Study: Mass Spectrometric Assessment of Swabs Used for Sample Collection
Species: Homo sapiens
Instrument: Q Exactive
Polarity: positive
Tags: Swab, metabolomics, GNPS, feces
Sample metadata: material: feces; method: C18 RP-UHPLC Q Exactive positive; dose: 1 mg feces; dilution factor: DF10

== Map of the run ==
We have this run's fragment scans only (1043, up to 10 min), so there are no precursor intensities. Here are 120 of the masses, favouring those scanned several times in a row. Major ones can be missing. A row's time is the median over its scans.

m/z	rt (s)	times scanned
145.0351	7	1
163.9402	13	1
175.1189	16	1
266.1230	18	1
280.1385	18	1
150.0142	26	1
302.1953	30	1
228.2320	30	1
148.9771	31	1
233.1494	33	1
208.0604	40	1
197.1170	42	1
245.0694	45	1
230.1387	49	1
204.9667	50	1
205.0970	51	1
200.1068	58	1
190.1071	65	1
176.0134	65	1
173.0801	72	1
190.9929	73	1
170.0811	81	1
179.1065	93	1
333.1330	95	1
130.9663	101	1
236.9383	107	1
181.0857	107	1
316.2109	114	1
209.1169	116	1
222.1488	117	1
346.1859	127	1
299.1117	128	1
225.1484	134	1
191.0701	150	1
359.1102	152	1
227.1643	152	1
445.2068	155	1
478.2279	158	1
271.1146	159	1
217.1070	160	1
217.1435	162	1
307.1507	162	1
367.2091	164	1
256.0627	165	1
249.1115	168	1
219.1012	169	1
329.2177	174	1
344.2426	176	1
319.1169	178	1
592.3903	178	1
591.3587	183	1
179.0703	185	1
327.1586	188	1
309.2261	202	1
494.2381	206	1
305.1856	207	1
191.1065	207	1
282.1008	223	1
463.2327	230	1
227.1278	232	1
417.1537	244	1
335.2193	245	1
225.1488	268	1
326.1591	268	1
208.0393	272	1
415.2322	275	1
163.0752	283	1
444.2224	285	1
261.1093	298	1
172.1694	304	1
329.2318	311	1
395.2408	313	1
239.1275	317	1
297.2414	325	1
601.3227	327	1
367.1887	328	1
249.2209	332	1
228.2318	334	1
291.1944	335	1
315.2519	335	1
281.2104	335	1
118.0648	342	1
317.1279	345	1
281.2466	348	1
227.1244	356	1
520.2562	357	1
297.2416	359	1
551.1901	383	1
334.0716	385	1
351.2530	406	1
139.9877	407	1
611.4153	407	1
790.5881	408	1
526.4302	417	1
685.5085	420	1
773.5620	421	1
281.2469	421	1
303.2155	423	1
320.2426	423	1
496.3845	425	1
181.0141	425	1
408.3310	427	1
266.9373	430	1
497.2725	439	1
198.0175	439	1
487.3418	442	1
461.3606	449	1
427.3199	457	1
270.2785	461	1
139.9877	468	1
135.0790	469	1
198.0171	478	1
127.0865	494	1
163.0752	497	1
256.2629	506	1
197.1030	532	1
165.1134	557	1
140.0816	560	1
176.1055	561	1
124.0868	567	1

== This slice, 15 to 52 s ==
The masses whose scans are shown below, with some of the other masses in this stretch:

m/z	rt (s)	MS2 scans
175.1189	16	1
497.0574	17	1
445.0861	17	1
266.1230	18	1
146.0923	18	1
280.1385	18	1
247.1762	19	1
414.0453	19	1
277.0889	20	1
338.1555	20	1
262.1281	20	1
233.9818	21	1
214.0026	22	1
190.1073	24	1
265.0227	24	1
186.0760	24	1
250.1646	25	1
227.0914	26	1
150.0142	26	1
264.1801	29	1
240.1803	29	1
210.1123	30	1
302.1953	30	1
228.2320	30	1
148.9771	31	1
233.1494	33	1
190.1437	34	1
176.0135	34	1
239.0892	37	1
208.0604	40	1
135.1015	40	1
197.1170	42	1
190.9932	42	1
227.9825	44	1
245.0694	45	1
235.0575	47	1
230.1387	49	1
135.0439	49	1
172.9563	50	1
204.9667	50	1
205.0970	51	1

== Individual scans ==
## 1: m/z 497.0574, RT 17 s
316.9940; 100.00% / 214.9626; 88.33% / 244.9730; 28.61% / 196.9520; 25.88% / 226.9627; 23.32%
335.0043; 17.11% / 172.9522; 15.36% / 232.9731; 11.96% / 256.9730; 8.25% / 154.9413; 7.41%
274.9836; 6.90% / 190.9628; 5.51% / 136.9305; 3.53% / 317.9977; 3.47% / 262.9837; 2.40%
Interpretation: Reads as inorganic or metal-containing ion. Estimated probability 0.80.

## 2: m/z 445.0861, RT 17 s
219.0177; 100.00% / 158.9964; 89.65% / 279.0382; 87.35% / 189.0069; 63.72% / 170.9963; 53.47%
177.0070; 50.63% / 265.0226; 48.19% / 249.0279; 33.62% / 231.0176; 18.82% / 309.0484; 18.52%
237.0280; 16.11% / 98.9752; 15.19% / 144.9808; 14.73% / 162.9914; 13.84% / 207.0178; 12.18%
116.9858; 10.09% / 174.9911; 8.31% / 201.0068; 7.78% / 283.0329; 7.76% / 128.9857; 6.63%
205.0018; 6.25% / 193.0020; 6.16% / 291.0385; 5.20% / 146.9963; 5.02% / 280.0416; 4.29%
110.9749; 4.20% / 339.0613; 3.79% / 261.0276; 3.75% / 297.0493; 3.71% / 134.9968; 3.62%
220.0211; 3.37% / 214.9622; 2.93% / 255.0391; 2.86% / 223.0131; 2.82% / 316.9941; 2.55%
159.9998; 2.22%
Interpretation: Mass differences fit C6H12O6 to 265.0226. Tentative formulas, best first: C11H27O14P2+ 0.14. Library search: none.

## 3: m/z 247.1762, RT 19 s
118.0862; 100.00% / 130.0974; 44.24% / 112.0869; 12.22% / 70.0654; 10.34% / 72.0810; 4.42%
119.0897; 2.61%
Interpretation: Tentative formulas, best first: C10H23N4O3+ 0.66. Top candidate: [M+H]+ of C10H22N4O3. Assuming C10H23N4O3+: assigned ions: 130.0974 C5H12N3O+, 118.0862 C5H12NO2+, 112.0869 C5H10N3+, 72.0810 C4H10N+, 70.0654 C4H8N+. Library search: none.

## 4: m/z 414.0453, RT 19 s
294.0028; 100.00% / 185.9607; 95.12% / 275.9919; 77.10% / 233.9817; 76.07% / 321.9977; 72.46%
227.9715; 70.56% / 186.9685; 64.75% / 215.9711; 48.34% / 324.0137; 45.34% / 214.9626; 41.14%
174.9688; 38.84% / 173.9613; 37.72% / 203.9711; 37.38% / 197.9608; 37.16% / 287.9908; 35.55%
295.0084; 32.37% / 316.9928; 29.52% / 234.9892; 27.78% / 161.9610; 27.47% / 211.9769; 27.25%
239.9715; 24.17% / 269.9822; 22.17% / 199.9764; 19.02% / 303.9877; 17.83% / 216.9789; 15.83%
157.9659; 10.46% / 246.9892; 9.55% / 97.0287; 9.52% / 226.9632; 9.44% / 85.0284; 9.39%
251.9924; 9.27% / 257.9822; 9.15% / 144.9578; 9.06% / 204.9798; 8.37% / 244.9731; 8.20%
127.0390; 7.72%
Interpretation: Reads as inorganic or metal-containing ion. Estimated probability 0.80.

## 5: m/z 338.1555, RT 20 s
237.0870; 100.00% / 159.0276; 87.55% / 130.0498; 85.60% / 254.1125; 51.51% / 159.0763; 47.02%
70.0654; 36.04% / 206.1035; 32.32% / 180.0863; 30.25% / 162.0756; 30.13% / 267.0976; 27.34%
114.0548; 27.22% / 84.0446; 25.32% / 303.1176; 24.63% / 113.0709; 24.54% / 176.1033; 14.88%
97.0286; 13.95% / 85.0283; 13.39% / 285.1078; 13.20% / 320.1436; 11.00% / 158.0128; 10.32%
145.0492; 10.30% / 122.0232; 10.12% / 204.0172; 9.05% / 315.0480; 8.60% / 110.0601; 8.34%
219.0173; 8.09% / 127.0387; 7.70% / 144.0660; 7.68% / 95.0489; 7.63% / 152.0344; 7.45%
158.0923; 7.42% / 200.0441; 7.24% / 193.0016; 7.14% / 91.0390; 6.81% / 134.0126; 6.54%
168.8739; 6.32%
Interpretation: Tentative composition C12H24N3O8+. Estimated probability 0.55.
Peaks:
  320.1436 C12H22N3O7+
  303.1176 C12H19N2O7+
  285.1078 C12H17N2O6+
  267.0976 C12H15N2O5+
  254.1125 C11H16N3O4+
  237.0870 C11H13N2O4+
  180.0863 C6H14NO5+
  176.1033 C6H14N3O3+
  162.0756 C6H12NO4+
  159.0763 C6H11N2O3+
  159.0276 C4H5N3O4+•
  158.0923 C6H12N3O2+
  152.0344 C7H6NO3+
  145.0492 C6H9O4+
  144.0660 C6H10NO3+
  130.0498 C5H8NO3+
  127.0387 C6H7O3+
  122.0232 C6H4NO2+
  114.0548 C5H8NO2+
  113.0709 C5H9N2O+
  110.0601 C6H8NO+
  97.0286 C5H5O2+
  95.0489 C6H7O+
  91.0390 C3H7O3+
  85.0283 C4H5O2+
  84.0446 C4H6NO+
  70.0654 C4H8N+

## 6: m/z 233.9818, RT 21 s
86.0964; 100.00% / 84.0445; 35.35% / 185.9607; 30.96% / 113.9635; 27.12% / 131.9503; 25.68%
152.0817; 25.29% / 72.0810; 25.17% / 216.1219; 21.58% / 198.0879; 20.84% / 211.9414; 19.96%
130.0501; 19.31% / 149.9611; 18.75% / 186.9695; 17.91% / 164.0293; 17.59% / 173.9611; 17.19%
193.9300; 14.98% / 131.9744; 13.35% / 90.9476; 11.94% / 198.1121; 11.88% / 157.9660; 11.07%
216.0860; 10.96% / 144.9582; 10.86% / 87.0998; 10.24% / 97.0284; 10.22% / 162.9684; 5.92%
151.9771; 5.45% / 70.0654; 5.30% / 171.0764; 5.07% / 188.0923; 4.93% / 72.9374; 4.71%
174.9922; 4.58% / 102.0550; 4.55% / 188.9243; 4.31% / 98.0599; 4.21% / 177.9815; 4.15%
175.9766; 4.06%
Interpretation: Mass differences fit C2H4O2 to 173.9611. By mass alone: 97.0284 C5H5O2+. Formula: undetermined. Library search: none.

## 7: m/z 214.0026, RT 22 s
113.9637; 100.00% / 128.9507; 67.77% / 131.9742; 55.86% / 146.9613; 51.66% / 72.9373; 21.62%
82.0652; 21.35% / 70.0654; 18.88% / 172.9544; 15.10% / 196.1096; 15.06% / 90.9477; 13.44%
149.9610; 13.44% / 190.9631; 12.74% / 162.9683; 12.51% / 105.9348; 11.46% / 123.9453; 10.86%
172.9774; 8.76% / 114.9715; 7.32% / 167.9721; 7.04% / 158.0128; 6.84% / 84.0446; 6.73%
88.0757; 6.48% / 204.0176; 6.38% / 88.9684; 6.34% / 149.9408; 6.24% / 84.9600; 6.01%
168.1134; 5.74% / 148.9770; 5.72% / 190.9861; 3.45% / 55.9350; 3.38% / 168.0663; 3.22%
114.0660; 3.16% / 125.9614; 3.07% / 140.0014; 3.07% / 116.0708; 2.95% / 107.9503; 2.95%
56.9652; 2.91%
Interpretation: Reads as inorganic or metal-containing ion. Estimated probability 0.65.

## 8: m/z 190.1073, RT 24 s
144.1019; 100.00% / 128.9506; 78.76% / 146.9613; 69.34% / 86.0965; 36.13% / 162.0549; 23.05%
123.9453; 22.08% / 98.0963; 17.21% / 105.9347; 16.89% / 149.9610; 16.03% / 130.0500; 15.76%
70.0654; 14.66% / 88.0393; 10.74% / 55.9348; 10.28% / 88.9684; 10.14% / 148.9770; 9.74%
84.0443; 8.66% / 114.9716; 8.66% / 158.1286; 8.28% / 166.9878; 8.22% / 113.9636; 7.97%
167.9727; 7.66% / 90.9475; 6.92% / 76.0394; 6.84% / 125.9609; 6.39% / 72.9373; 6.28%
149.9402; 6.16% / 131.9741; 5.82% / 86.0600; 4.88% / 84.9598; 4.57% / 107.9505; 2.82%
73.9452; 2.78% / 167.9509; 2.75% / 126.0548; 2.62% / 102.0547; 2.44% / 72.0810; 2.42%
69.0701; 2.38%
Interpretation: Ion formula C8H16NO4+; adduct and structure open. A better scan would help confirm this. Much of the strong signal is not assigned to this ion.

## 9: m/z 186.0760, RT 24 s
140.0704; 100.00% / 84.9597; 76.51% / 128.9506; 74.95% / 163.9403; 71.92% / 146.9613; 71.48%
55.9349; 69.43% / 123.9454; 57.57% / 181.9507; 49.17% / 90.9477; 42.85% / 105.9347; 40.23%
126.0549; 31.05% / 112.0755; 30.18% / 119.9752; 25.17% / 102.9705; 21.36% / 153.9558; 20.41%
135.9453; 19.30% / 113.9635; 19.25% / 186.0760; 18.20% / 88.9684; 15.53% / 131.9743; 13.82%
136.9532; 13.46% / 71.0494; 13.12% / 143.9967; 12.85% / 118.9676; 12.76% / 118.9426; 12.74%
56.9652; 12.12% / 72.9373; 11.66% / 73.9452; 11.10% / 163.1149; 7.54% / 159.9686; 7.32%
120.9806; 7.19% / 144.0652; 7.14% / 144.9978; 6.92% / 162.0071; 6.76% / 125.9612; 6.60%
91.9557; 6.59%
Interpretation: Ion formula C8H12NO4+; adduct and structure open. A better scan would help confirm this. Much of the strong signal is not assigned to this ion.

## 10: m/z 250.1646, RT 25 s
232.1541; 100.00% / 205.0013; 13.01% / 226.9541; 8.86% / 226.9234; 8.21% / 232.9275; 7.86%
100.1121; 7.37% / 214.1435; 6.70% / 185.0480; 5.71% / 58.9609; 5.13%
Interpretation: Tentative composition C11H24NO5+. This ion alone may not settle the call. Estimated probability 0.80.
Peaks:
  232.1541 C11H22NO4+
  214.1435 C11H20NO3+
  100.1121 C6H14N+

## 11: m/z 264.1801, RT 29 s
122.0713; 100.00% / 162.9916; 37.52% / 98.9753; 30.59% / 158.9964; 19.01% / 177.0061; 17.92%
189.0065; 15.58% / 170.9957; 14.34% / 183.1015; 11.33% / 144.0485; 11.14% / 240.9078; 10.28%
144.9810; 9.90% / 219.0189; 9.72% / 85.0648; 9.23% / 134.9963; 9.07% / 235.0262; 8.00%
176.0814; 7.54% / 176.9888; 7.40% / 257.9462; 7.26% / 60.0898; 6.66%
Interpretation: Tentative composition C12H26NO5+. This ion alone may not settle the call. Much of the strong signal is not assigned to this ion.

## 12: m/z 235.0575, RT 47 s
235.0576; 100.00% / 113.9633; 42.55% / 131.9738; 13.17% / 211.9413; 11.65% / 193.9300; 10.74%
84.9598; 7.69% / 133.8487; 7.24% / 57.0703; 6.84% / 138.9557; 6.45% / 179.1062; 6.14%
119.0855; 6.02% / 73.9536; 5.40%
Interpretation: Tentative composition C10H12NaO5+. A better scan would help confirm this.

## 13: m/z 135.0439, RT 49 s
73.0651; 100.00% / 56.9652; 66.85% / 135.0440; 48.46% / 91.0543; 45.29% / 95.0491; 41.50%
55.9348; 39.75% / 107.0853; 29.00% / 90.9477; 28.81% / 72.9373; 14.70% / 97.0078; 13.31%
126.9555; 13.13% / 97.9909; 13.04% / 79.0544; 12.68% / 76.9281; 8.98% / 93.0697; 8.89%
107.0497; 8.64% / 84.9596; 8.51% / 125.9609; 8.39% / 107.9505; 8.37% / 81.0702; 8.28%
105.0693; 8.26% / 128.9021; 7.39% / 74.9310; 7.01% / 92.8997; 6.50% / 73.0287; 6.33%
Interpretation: Tentative composition C8H7O2+. A better scan would help confirm this. Much of the strong signal is not assigned to this ion.

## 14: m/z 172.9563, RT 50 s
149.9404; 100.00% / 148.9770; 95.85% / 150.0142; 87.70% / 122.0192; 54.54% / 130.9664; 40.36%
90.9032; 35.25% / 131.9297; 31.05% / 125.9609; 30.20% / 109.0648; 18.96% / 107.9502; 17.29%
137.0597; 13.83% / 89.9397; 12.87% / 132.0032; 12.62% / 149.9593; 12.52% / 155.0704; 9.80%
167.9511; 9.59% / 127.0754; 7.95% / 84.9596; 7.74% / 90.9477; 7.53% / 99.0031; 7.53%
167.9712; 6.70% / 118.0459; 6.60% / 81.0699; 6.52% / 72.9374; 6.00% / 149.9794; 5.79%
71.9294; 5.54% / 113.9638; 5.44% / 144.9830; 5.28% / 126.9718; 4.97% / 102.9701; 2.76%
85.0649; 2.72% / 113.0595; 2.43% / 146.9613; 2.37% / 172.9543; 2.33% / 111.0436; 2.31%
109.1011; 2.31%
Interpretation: Reads as inorganic or metal-containing ion. Estimated probability 0.80.

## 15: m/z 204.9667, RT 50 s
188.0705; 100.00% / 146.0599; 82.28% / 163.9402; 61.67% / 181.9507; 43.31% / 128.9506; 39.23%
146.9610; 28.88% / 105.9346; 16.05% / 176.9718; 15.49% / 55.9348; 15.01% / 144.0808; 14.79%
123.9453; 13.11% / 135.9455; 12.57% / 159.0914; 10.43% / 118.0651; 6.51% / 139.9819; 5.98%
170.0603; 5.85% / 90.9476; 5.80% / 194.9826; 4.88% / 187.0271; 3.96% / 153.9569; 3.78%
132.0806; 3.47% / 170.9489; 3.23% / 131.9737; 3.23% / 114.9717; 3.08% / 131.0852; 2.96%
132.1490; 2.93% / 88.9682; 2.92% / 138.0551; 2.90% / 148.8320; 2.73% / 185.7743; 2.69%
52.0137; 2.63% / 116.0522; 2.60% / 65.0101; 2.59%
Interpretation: Reads as inorganic or metal-containing ion. Estimated probability 0.80.

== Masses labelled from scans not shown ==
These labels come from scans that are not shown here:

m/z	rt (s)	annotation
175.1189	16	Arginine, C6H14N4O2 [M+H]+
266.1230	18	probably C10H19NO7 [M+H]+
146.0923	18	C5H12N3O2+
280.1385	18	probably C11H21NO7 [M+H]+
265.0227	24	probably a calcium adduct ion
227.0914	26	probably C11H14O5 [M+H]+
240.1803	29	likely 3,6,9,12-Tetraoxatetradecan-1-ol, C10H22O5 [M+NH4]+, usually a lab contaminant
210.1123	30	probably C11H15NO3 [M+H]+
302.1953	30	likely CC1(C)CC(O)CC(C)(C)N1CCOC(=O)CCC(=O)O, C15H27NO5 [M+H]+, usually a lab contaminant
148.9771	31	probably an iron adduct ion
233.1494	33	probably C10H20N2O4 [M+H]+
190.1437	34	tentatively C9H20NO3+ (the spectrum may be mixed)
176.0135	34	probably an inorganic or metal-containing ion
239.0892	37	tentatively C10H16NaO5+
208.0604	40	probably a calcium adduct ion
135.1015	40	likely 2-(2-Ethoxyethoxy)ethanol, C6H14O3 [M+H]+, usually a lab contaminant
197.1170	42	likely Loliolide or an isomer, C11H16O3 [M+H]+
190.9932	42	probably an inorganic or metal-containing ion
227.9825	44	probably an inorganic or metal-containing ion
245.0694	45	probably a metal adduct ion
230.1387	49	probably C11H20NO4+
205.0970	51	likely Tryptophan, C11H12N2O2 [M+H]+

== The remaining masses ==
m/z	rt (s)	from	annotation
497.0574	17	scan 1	probably an inorganic or metal-containing ion
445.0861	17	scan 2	unlabelled
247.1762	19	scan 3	unlabelled
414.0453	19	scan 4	probably an inorganic or metal-containing ion
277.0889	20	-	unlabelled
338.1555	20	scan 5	tentatively C12H24N3O8+
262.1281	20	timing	probably [M+H-H2O]+ of the molecule that gives 280.1385 (C11H21NO7)
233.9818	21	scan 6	unlabelled
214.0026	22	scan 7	probably an inorganic or metal-containing ion
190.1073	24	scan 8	probably C8H16NO4+ (the spectrum may be mixed)
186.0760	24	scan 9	probably C8H12NO4+ (the spectrum may be mixed)
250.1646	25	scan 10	tentatively C11H24NO5+
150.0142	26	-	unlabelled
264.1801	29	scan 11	tentatively C12H26NO5+ (the spectrum may be mixed)
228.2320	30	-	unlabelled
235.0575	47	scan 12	tentatively C10H12NaO5+
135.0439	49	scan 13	tentatively C8H7O2+ (the spectrum may be mixed)
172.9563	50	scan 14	probably an inorganic or metal-containing ion
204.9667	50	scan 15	probably an inorganic or metal-containing ion

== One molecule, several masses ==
- At 18 s, 2 masses probably come from one molecule, C11H21NO7: 280.1385 [M+H]+ and 262.1281 [M+H-H2O]+.